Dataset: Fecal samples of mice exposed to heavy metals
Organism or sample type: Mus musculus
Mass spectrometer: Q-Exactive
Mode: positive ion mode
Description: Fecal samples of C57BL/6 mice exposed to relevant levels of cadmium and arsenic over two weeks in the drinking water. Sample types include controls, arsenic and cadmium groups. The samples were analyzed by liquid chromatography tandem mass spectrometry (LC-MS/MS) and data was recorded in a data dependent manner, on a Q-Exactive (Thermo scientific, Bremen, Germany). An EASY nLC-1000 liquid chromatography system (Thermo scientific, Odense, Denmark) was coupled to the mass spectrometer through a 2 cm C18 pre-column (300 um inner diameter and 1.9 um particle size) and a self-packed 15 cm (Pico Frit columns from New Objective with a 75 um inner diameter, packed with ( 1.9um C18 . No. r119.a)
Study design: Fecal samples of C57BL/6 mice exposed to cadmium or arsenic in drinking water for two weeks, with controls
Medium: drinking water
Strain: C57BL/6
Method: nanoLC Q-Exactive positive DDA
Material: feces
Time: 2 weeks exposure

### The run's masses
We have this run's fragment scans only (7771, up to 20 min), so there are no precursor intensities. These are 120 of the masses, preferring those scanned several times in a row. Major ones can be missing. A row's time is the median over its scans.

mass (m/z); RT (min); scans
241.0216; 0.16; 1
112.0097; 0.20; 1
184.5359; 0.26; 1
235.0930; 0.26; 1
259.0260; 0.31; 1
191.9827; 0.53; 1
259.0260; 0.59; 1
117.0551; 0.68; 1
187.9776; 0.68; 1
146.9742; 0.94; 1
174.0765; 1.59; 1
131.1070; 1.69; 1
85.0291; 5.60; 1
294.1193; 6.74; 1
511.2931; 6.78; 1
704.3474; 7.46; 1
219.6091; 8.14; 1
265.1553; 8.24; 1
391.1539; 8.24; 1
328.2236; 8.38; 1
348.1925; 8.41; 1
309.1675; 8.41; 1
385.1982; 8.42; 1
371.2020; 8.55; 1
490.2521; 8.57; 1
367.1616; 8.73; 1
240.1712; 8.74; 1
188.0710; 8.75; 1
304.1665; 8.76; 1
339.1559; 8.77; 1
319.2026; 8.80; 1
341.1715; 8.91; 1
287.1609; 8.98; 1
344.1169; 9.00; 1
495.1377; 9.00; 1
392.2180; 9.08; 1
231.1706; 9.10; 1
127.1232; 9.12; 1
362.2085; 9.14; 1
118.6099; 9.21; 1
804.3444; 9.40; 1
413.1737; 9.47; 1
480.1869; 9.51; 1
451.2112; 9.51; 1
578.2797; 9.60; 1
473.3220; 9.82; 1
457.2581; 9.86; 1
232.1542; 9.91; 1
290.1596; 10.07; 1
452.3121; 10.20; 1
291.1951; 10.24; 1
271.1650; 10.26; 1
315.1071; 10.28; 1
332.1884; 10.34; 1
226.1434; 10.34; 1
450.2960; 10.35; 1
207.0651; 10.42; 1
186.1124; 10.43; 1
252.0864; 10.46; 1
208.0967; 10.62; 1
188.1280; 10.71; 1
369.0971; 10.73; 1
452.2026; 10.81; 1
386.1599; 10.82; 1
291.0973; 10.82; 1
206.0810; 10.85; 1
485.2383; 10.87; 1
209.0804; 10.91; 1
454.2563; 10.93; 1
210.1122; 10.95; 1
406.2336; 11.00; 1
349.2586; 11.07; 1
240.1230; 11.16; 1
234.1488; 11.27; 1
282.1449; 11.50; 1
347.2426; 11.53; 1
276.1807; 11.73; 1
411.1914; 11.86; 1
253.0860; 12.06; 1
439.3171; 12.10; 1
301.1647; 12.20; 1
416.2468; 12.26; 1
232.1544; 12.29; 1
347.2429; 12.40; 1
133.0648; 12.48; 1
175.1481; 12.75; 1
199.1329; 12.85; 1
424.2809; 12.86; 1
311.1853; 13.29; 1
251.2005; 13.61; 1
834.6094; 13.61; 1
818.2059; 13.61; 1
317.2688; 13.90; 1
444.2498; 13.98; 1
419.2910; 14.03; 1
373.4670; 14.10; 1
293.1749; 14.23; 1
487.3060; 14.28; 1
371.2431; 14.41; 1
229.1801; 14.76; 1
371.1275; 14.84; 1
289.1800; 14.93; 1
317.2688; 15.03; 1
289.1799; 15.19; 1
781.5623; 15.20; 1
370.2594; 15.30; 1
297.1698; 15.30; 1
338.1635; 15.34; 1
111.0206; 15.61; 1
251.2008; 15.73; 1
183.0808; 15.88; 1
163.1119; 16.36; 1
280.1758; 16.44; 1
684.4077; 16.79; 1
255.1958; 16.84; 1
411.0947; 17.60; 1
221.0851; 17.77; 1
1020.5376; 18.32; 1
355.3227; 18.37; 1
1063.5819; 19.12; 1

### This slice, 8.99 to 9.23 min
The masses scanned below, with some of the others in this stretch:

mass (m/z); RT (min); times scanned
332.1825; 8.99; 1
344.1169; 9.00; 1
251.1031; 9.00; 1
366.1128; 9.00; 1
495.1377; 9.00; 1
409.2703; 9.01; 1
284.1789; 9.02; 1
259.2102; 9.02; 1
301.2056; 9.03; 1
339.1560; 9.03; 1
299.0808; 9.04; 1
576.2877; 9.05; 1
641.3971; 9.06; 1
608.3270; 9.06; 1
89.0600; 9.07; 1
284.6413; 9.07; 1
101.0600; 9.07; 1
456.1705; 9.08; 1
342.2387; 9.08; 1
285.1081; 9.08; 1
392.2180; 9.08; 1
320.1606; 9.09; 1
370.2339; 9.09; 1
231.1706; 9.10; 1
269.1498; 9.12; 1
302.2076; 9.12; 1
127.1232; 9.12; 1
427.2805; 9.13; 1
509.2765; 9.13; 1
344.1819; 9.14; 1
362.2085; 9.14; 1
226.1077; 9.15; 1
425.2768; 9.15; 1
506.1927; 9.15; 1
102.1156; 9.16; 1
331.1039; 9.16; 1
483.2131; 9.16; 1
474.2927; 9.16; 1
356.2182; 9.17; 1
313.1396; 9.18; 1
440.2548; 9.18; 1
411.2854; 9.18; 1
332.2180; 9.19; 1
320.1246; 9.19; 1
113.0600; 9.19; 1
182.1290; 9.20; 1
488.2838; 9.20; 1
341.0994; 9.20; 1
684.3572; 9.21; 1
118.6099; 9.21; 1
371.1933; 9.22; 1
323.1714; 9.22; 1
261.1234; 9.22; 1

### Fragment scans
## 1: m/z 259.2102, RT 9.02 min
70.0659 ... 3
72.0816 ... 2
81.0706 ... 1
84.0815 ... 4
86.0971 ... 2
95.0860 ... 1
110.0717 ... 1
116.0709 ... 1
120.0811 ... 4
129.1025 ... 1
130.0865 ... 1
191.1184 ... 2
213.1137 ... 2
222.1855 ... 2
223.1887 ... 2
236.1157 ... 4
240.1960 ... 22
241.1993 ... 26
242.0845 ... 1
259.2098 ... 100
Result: Precursor loses H2O to 241.1993.

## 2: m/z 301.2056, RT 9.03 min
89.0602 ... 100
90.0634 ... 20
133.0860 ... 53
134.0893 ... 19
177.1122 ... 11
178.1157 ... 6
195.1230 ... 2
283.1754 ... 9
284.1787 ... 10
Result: Likely Hexaethylene glycol, OCCOCCOCCOCCOCCOCCO (C12H26O7, [M+NH4]+). Class: Organooxygen compounds. The selected precursor is its M+1 isotope peak.

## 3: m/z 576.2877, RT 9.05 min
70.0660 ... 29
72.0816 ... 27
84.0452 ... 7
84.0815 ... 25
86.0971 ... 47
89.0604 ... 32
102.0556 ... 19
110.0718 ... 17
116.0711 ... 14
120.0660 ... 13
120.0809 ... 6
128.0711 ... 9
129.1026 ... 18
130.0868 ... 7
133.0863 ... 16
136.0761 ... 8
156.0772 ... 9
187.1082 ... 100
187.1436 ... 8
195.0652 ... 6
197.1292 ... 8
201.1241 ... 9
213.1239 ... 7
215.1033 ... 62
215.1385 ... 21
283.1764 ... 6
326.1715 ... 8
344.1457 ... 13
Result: Likely formula C24H41N5O11 ([M+H]+, ion C24H42N5O11+).
Assigned peaks: 70.0660 = C4H8N+ | 72.0816 = C4H10N+ | 84.0452 = C4H6NO+ | 84.0815 = C5H10N+ | 86.0971 = C5H12N+ | 89.0604 = C4H9O2+ | 102.0556 = C4H8NO2+ | 110.0718 = C5H8N3+ | 116.0711 = C5H10NO2+ | 120.0660 = C4H10NO3+ | 120.0809 = C8H10N+ | 128.0711 = C6H10NO2+ | 129.1026 = C6H13N2O+ | 130.0868 = C6H12NO2+ | 133.0863 = C6H13O3+ | 136.0761 = C8H10NO+ | 156.0772 = C6H10N3O2+ | 187.1082 = C8H15N2O3+ | 195.0652 = C10H11O4+ | 197.1292 = C10H17N2O2+ | 201.1241 = C9H17N2O3+ | 213.1239 = C10H17N2O3+ | 215.1033 = C9H15N2O4+ | 326.1715 = C15H24N3O5+ | 344.1457 = C14H22N3O7+
Structure candidates for C24H41N5O11 [M+H]+, most likely first: CC(C)CC(NC(=O)C(CCC(=O)O)NC(=O)C(NC(=O)C(N)CC(=O)O)C(C)C)C(=O)NC(C(=O)O)C(C)O (in silico), p=0.11 | other, p=0.89

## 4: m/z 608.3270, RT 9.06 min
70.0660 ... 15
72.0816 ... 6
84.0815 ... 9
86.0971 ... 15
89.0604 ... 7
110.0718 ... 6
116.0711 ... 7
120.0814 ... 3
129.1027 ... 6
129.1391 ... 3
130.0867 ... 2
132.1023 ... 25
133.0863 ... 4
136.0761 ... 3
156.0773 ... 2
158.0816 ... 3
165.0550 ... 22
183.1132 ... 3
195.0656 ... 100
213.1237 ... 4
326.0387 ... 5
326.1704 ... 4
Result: Fragments with one fitting formula: 116.0711 C5H10NO2+, 89.0604 C4H9O2+, 86.0971 C5H12N+, 84.0815 C5H10N+, 72.0816 C4H10N+, 70.0660 C4H8N+. Often a marker: 70.0660 (proline immonium); isomers are possible.

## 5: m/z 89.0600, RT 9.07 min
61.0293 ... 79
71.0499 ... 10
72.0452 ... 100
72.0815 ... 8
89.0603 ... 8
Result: Likely formula C4H8O2 ([M+H]+, ion C4H9O2+).

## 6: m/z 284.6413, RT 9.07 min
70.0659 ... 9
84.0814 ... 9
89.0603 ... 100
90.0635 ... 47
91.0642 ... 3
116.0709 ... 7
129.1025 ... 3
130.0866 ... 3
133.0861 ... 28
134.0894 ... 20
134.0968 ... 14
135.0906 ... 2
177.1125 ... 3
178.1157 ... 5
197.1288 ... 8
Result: Fragments with one fitting formula: 84.0814 C5H10N+, 70.0659 C4H8N+.

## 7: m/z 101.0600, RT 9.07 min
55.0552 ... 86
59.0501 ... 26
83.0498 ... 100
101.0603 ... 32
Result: The ion is C5H9O2+. Class: Lactones. Possibly formed in the source.
Assigned peaks: 55.0552 = C4H7+ loss of CH2O2 | 59.0501 = C3H7O+ loss of C2H2O | 83.0498 = C5H7O+ loss of H2O | 101.0603 = C5H9O2+ precursor

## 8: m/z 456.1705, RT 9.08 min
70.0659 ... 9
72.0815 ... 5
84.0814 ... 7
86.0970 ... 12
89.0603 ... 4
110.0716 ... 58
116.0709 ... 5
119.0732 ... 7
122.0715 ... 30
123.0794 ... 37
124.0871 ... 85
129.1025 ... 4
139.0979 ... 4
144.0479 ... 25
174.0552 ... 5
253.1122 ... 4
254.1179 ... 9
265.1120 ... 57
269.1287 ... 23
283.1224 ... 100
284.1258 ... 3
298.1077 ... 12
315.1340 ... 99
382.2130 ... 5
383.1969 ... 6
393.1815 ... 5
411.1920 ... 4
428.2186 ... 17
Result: Formula candidates: C22H31KN3O3S+ 0.56; C22H26N5O4S+ 0.19. If right, neutral C22H31N3O3S, [M+K]+. If C22H31KN3O3S+: assigned ions: 382.2130 C22H28N3O3+, 283.1224 C15H20KN2O+, 265.1120 C15H18KN2+, 254.1179 C16H16NO2+, 174.0552 C10H8NO2+, 144.0479 C6H10NOS+, 129.1025 C6H13N2O+, 124.0871 C6H10N3+, 122.0715 C6H8N3+, 116.0709 C5H10NO2+, 110.0716 C5H8N3+, 86.0970 C5H12N+, 84.0814 C5H10N+, 72.0815 C4H10N+, 70.0659 C4H8N+.

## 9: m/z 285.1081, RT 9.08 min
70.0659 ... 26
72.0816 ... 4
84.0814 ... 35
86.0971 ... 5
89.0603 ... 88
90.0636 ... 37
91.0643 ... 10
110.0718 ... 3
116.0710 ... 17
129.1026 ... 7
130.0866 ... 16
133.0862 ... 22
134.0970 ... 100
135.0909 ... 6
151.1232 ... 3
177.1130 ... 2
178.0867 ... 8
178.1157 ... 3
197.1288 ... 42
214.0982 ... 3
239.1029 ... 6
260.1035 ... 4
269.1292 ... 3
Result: Best ion formula, uncertain: C12H17N2O6+.
Assigned peaks: 70.0659 = C4H8N+ | 84.0814 = C5H10N+ | 86.0971 = C5H12N+ | 89.0603 = C4H9O2+ | 116.0710 = C5H10NO2+ | 129.1026 = C6H13N2O+ | 130.0866 = C6H12NO2+ | 133.0862 = C6H13O3+ | 134.0970 = C9H12N+ | 178.0867 = C10H12NO2+ | 197.1288 = C10H17N2O2+ loss of C2O4 | 239.1029 = C11H15N2O4+ loss of CH2O2

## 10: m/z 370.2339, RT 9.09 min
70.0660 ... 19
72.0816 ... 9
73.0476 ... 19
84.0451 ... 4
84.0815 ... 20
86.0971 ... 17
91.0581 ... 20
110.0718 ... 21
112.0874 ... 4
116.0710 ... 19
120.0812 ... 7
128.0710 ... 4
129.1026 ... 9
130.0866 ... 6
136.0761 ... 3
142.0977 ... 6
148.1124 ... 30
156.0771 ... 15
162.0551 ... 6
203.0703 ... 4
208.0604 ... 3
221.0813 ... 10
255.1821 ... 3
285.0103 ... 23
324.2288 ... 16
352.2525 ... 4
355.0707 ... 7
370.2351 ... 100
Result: Best ion formula, uncertain: C18H32N3O5+.
Assigned peaks: 70.0660 = C4H8N+ | 72.0816 = C4H10N+ | 84.0451 = C4H6NO+ | 84.0815 = C5H10N+ | 86.0971 = C5H12N+ | 110.0718 = C5H8N3+ | 112.0874 = C5H10N3+ | 116.0710 = C5H10NO2+ | 120.0812 = C8H10N+ | 128.0710 = C6H10NO2+ | 129.1026 = C6H13N2O+ | 130.0866 = C6H12NO2+ | 136.0761 = C8H10NO+ | 142.0977 = C6H12N3O+ | 148.1124 = C10H14N+ | 156.0771 = C6H10N3O2+ | 162.0551 = C9H8NO2+ | 203.0703 = C12H11O3+ | 324.2288 = C17H30N3O3+ loss of CH2O2 | 370.2351 = C18H32N3O5+ precursor

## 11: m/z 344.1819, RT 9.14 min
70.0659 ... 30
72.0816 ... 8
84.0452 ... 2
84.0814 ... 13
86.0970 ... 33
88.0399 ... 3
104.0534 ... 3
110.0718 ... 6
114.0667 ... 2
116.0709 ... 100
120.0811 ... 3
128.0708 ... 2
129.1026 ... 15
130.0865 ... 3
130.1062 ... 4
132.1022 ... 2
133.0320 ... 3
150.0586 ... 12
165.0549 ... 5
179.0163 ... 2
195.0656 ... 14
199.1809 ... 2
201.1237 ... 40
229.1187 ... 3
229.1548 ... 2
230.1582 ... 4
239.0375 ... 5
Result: Likely formula C15H25N3O6 ([M+H]+, ion C15H26N3O6+). Class: Carboxylic acids and derivatives.
Assigned peaks: 70.0659 = C4H8N+ | 72.0816 = C4H10N+ | 84.0814 = C5H10N+ | 86.0970 = C5H12N+ | 110.0718 = C5H8N3+ | 116.0709 = C5H10NO2+ | 129.1026 = C6H13N2O+ | 165.0549 = C9H9O3+ | 195.0656 = C10H11O4+ | 201.1237 = C9H17N2O3+
Structure candidates for C15H25N3O6 [M+H]+, most likely first: Asp-Ile-Pro, CCC(C)C(NC(=O)C(N)CC(=O)O)C(=O)N1CCCC1C(=O)O, p=0.11 | other, p=0.89

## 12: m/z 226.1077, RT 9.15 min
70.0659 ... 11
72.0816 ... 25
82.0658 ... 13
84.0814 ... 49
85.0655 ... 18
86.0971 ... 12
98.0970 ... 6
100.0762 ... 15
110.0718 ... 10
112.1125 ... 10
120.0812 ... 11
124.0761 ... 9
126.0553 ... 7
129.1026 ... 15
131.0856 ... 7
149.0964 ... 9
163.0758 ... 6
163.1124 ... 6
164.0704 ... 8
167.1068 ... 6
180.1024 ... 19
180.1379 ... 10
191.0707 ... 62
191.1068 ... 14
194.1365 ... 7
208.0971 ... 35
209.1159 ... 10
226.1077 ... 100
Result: The ion is C11H16NO4+.
Assigned peaks: 70.0659 = C4H8N+ | 72.0816 = C4H10N+ | 82.0658 = C5H8N+ | 84.0814 = C5H10N+ | 85.0655 = C5H9O+ | 86.0971 = C5H12N+ | 98.0970 = C6H12N+ | 100.0762 = C5H10NO+ | 112.1125 = C7H14N+ | 120.0812 = C8H10N+ | 124.0761 = C7H10NO+ | 126.0553 = C6H8NO2+ | 131.0856 = C10H11+ loss of CH5NO4 | 149.0964 = C10H13O+ loss of CH3NO3 | 163.0758 = C10H11O2+ loss of CH5NO2 | 164.0704 = C9H10NO2+ loss of C2H6O2 | 167.1068 = C10H15O2+ loss of CHNO2 | 180.1024 = C10H14NO2+ loss of CH2O2 | 191.0707 = C11H11O3+ loss of H2O + NH3 | 208.0971 = C11H14NO3+ loss of H2O | 226.1077 = C11H16NO4+ precursor

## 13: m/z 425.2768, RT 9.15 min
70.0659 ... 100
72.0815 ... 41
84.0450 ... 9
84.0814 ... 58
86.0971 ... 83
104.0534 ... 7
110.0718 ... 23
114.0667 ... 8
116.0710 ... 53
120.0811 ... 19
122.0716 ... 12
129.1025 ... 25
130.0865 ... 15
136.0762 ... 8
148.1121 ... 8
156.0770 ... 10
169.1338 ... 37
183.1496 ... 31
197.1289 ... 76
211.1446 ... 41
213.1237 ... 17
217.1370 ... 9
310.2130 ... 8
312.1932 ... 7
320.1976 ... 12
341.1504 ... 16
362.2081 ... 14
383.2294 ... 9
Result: Likely formula C21H36N4O5 ([M+H]+, ion C21H37N4O5+).
Assigned peaks: 70.0659 = C4H8N+ | 72.0815 = C4H10N+ | 84.0450 = C4H6NO+ | 84.0814 = C5H10N+ | 86.0971 = C5H12N+ | 110.0718 = C5H8N3+ | 114.0667 = C4H8N3O+ | 116.0710 = C5H10NO2+ | 120.0811 = C8H10N+ | 122.0716 = C6H8N3+ | 129.1025 = C6H13N2O+ | 130.0865 = C6H12NO2+ | 136.0762 = C8H10NO+ | 148.1121 = C10H14N+ | 156.0770 = C6H10N3O2+ | 169.1338 = C9H17N2O+ | 183.1496 = C10H19N2O+ | 197.1289 = C10H17N2O2+ | 211.1446 = C11H19N2O2+ | 213.1237 = C10H17N2O3+ | 310.2130 = C16H28N3O3+ | 312.1932 = C15H26N3O4+ | 320.1976 = C17H26N3O3+ | 362.2081 = C19H28N3O4+ | 383.2294 = C18H31N4O5+ loss of C3H6

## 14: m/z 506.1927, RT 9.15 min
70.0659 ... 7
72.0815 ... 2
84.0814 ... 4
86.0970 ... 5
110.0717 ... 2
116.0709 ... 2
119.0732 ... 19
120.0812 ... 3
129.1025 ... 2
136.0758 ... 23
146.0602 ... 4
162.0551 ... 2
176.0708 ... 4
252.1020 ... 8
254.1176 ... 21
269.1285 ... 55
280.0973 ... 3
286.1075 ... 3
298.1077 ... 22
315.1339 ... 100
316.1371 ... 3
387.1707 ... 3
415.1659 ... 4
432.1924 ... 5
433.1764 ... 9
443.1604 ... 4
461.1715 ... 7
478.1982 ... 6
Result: Likely formula C27H27N3O7 ([M+H]+, ion C27H28N3O7+). Class: Carboxylic acids and derivatives.
Assigned peaks: 70.0659 = C4H8N+ | 84.0814 = C5H10N+ | 86.0970 = C5H12N+ | 119.0732 = C8H9N+• | 136.0758 = C8H10NO+ | 146.0602 = C9H8NO+ | 252.1020 = C16H14NO2+ | 254.1176 = C16H16NO2+ | 269.1285 = C16H17N2O2+ | 298.1077 = C17H16NO4+ | 315.1339 = C17H19N2O4+ | 432.1924 = C25H26N3O4+ loss of C2H2O3 | 433.1764 = C25H25N2O5+ loss of C2H3NO2 | 461.1715 = C26H25N2O6+ loss of CH3NO | 478.1982 = C26H28N3O6+ loss of CO

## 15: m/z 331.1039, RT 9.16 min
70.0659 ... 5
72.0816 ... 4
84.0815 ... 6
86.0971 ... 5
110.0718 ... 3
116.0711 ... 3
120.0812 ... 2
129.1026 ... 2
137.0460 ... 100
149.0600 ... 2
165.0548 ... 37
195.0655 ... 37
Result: Formula candidates: C15H15N4O5+ 0.62. If right, neutral C15H14N4O5, [M+H]+. If C15H15N4O5+: fragments: 195.0655 C10H11O4+, 165.0548 C9H9O3+, 137.0460 C5H5N4O+, 84.0815 C5H10N+, 70.0659 C4H8N+.

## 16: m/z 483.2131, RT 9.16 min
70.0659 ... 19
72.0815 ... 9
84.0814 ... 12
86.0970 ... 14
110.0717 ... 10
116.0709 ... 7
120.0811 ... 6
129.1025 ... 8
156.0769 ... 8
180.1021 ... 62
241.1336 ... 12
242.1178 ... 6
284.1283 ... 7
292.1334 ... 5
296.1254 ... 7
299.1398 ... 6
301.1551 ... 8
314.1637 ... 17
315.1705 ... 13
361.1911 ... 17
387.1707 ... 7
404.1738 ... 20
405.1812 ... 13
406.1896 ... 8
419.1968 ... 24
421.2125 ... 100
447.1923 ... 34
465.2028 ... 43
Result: Likely formula C26H30N2O7 ([M+H]+, ion C26H31N2O7+).
Assigned peaks: 70.0659 = C4H8N+ | 72.0815 = C4H10N+ | 84.0814 = C5H10N+ | 86.0970 = C5H12N+ | 116.0709 = C5H10NO2+ | 120.0811 = C8H10N+ | 129.1025 = C6H13N2O+ | 180.1021 = C10H14NO2+ | 241.1336 = C15H17N2O+ | 242.1178 = C15H16NO2+ | 284.1283 = C17H18NO3+ | 292.1334 = C19H18NO2+ | 299.1398 = C17H19N2O3+ | 301.1551 = C17H21N2O3+ | 314.1637 = C18H22N2O3+• | 315.1705 = C18H23N2O3+ | 361.1911 = C23H25N2O2+ | 387.1707 = C24H23N2O3+ | 404.1738 = C21H26NO7+ loss of C5H5N | 405.1812 = C24H25N2O4+ loss of C2H6O3 | 419.1968 = C25H27N2O4+ loss of CH2O2 + H2O | 421.2125 = C25H29N2O4+ loss of CH2O3 | 447.1923 = C26H27N2O5+ loss of 2 H2O | 465.2028 = C26H29N2O6+ loss of H2O

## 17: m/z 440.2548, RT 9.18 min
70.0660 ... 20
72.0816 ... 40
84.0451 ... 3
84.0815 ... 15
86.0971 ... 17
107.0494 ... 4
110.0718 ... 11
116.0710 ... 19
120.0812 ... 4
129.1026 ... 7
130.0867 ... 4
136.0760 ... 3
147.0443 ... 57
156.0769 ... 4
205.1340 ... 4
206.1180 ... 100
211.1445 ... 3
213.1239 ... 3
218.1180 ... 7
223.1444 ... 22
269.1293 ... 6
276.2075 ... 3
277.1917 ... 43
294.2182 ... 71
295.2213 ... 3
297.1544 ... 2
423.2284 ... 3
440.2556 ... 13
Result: Likely formula C25H33N3O4 ([M+H]+, ion C25H34N3O4+). Class: Cinnamic acids and derivatives.
Assigned peaks: 70.0660 = C4H8N+ | 72.0816 = C4H10N+ | 84.0815 = C5H10N+ | 86.0971 = C5H12N+ | 110.0718 = C5H8N3+ | 116.0710 = C5H10NO2+ | 120.0812 = C8H10N+ | 129.1026 = C6H13N2O+ | 147.0443 = C9H7O2+ | 206.1180 = C12H16NO2+ | 218.1180 = C13H16NO2+ | 223.1444 = C12H19N2O2+ | 269.1293 = C16H17N2O2+ | 277.1917 = C16H25N2O2+ | 294.2182 = C16H28N3O2+ | 440.2556 = C25H34N3O4+ precursor
Structure candidates for C25H33N3O4 [M+H]+, most likely first: O=C(C=Cc1ccc(O)cc1)NCCCCNCCCNC(=O)CCc1ccc(O)cc1 (in silico), p=0.10 | NCCCCN(CCCNC(=O)CCc1ccc(O)cc1)C(=O)C=Cc1ccc(O)cc1 (in silico), p=0.08 | other, p=0.82

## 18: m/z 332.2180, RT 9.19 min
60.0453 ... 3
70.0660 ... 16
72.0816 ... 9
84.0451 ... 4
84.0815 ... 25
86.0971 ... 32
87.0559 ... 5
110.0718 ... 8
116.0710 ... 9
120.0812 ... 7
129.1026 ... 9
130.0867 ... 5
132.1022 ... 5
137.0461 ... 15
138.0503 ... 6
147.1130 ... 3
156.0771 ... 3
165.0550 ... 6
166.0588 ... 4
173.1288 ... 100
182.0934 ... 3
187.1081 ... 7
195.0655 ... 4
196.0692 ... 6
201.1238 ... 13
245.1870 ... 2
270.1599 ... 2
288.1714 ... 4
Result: Likely formula C15H29N3O5 ([M+H]+, ion C15H30N3O5+). Class: Carboxylic acids and derivatives.
Assigned peaks: 70.0660 = C4H8N+ | 72.0816 = C4H10N+ | 84.0815 = C5H10N+ | 86.0971 = C5H12N+ | 87.0559 = C3H7N2O+ | 110.0718 = C5H8N3+ | 116.0710 = C5H10NO2+ | 120.0812 = C8H10N+ | 129.1026 = C6H13N2O+ | 130.0867 = C6H12NO2+ | 132.1022 = C6H14NO2+ | 165.0550 = C9H9O3+ | 173.1288 = C8H17N2O2+ | 187.1081 = C8H15N2O3+ | 201.1238 = C9H17N2O3+
Structure candidates for C15H29N3O5 [M+H]+, most likely first: Ser-Leu-Leu, CC(C)CC(NC(=O)C(CC(C)C)NC(=O)C(N)CO)C(=O)O, p=0.08 | Ser-Leu-Ile, CCC(C)C(NC(=O)C(CC(C)C)NC(=O)C(N)CO)C(=O)O, p=0.05 | Ser-Ile-Ile, CCC(C)C(NC(=O)C(NC(=O)C(N)CO)C(C)CC)C(=O)O, p=0.05 | Ser-Ile-Leu, CCC(C)C(NC(=O)C(N)CO)C(=O)NC(CC(C)C)C(=O)O, p=0.04 | other, p=0.78

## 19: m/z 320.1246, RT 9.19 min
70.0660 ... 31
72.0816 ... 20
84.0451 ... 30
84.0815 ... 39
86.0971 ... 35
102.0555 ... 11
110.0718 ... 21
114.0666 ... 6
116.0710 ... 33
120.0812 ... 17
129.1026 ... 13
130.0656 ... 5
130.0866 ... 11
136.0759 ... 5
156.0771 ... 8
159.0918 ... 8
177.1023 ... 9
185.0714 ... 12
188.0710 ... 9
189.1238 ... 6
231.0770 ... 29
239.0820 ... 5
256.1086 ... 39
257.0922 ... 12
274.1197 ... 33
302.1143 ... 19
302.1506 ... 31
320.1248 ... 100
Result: Likely formula C15H17N3O5 ([M+H]+, ion C15H18N3O5+). Class: Carboxylic acids and derivatives.
Assigned peaks: 70.0660 = C4H8N+ | 72.0816 = C4H10N+ | 84.0451 = C4H6NO+ | 84.0815 = C5H10N+ | 86.0971 = C5H12N+ | 102.0555 = C4H8NO2+ | 110.0718 = C5H8N3+ | 114.0666 = C4H8N3O+ | 116.0710 = C5H10NO2+ | 120.0812 = C8H10N+ | 129.1026 = C6H13N2O+ | 130.0656 = C9H8N+ | 130.0866 = C6H12NO2+ | 136.0759 = C8H10NO+ | 156.0771 = C6H10N3O2+ | 159.0918 = C10H11N2+ | 177.1023 = C10H13N2O+ | 185.0714 = C11H9N2O+ | 188.0710 = C11H10NO2+ | 231.0770 = C12H11N2O3+ loss of C3H7NO2 | 239.0820 = C14H11N2O2+ | 256.1086 = C14H14N3O2+ loss of CH2O2 + H2O | 257.0922 = C14H13N2O3+ loss of CH5NO2 | 274.1197 = C14H16N3O3+ loss of CH2O2 | 302.1143 = C15H16N3O4+ loss of H2O | 320.1248 = C15H18N3O5+ precursor

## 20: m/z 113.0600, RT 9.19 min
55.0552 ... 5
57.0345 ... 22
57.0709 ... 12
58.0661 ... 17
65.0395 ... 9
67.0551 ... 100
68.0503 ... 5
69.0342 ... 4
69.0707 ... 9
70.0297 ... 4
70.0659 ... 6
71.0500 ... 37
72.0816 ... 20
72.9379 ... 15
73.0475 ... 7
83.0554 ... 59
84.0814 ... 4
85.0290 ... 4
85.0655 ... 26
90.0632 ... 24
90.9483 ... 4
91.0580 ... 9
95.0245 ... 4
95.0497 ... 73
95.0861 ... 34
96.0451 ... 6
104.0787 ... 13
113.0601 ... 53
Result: Likely formula C6H8O2 ([M+H]+, ion C6H9O2+).
Assigned peaks: 55.0552 = C4H7+ loss of C2H2O2 | 57.0345 = C3H5O+ loss of C3H4O | 57.0709 = C4H9+ loss of C2O2 | 65.0395 = C5H5+ loss of CH4O2 | 67.0551 = C5H7+ loss of CH2O2 | 69.0707 = C5H9+ loss of CO2 | 71.0500 = C4H7O+ loss of C2H2O | 85.0290 = C4H5O2+ loss of C2H4 | 85.0655 = C5H9O+ loss of CO | 95.0497 = C6H7O+ loss of H2O | 113.0601 = C6H9O2+ precursor

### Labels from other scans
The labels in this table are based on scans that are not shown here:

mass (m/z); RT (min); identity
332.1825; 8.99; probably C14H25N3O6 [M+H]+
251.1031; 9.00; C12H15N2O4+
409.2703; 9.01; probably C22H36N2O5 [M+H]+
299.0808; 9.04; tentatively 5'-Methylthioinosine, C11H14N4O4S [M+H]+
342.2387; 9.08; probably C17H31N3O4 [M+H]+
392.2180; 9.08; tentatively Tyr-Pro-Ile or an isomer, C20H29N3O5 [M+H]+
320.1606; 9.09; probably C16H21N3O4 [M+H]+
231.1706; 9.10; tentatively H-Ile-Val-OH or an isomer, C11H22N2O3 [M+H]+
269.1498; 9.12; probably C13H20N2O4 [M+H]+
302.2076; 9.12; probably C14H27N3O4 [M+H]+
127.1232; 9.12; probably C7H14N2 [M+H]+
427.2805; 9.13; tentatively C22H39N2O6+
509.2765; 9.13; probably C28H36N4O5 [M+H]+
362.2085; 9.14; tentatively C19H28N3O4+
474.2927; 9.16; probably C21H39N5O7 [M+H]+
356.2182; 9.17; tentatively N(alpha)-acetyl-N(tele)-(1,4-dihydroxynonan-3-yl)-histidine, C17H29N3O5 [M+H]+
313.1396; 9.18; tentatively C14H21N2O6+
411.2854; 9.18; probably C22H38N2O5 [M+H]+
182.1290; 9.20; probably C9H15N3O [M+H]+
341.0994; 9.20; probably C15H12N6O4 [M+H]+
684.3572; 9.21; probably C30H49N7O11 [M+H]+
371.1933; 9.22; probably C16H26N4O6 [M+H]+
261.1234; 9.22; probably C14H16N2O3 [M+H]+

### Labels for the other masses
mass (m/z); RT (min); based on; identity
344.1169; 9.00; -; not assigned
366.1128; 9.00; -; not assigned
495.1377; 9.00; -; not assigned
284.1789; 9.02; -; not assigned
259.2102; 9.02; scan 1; not assigned
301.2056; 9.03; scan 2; perhaps an isotope peak of C12H30NO7+
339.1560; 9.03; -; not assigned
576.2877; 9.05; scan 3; probably C24H41N5O11 [M+H]+
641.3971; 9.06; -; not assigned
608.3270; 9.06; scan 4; not assigned
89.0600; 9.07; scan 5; probably C4H8O2 [M+H]+
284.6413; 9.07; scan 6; not assigned
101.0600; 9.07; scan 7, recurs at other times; C5H9O2+ (perhaps background, or a peak's tail)
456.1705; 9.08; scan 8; not assigned
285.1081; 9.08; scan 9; tentatively C12H17N2O6+
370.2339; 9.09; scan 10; tentatively C18H32N3O5+
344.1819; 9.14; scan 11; probably C15H25N3O6 [M+H]+
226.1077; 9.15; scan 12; C11H16NO4+
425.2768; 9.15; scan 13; probably C21H36N4O5 [M+H]+
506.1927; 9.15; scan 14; probably C27H27N3O7 [M+H]+
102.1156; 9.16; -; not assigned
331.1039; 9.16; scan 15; not assigned
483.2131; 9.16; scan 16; probably C26H30N2O7 [M+H]+
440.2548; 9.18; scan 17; probably C25H33N3O4 [M+H]+
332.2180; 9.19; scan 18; probably C15H29N3O5 [M+H]+
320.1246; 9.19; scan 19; probably C15H17N3O5 [M+H]+
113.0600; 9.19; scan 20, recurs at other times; probably C6H8O2 [M+H]+ (perhaps background, or a peak's tail)
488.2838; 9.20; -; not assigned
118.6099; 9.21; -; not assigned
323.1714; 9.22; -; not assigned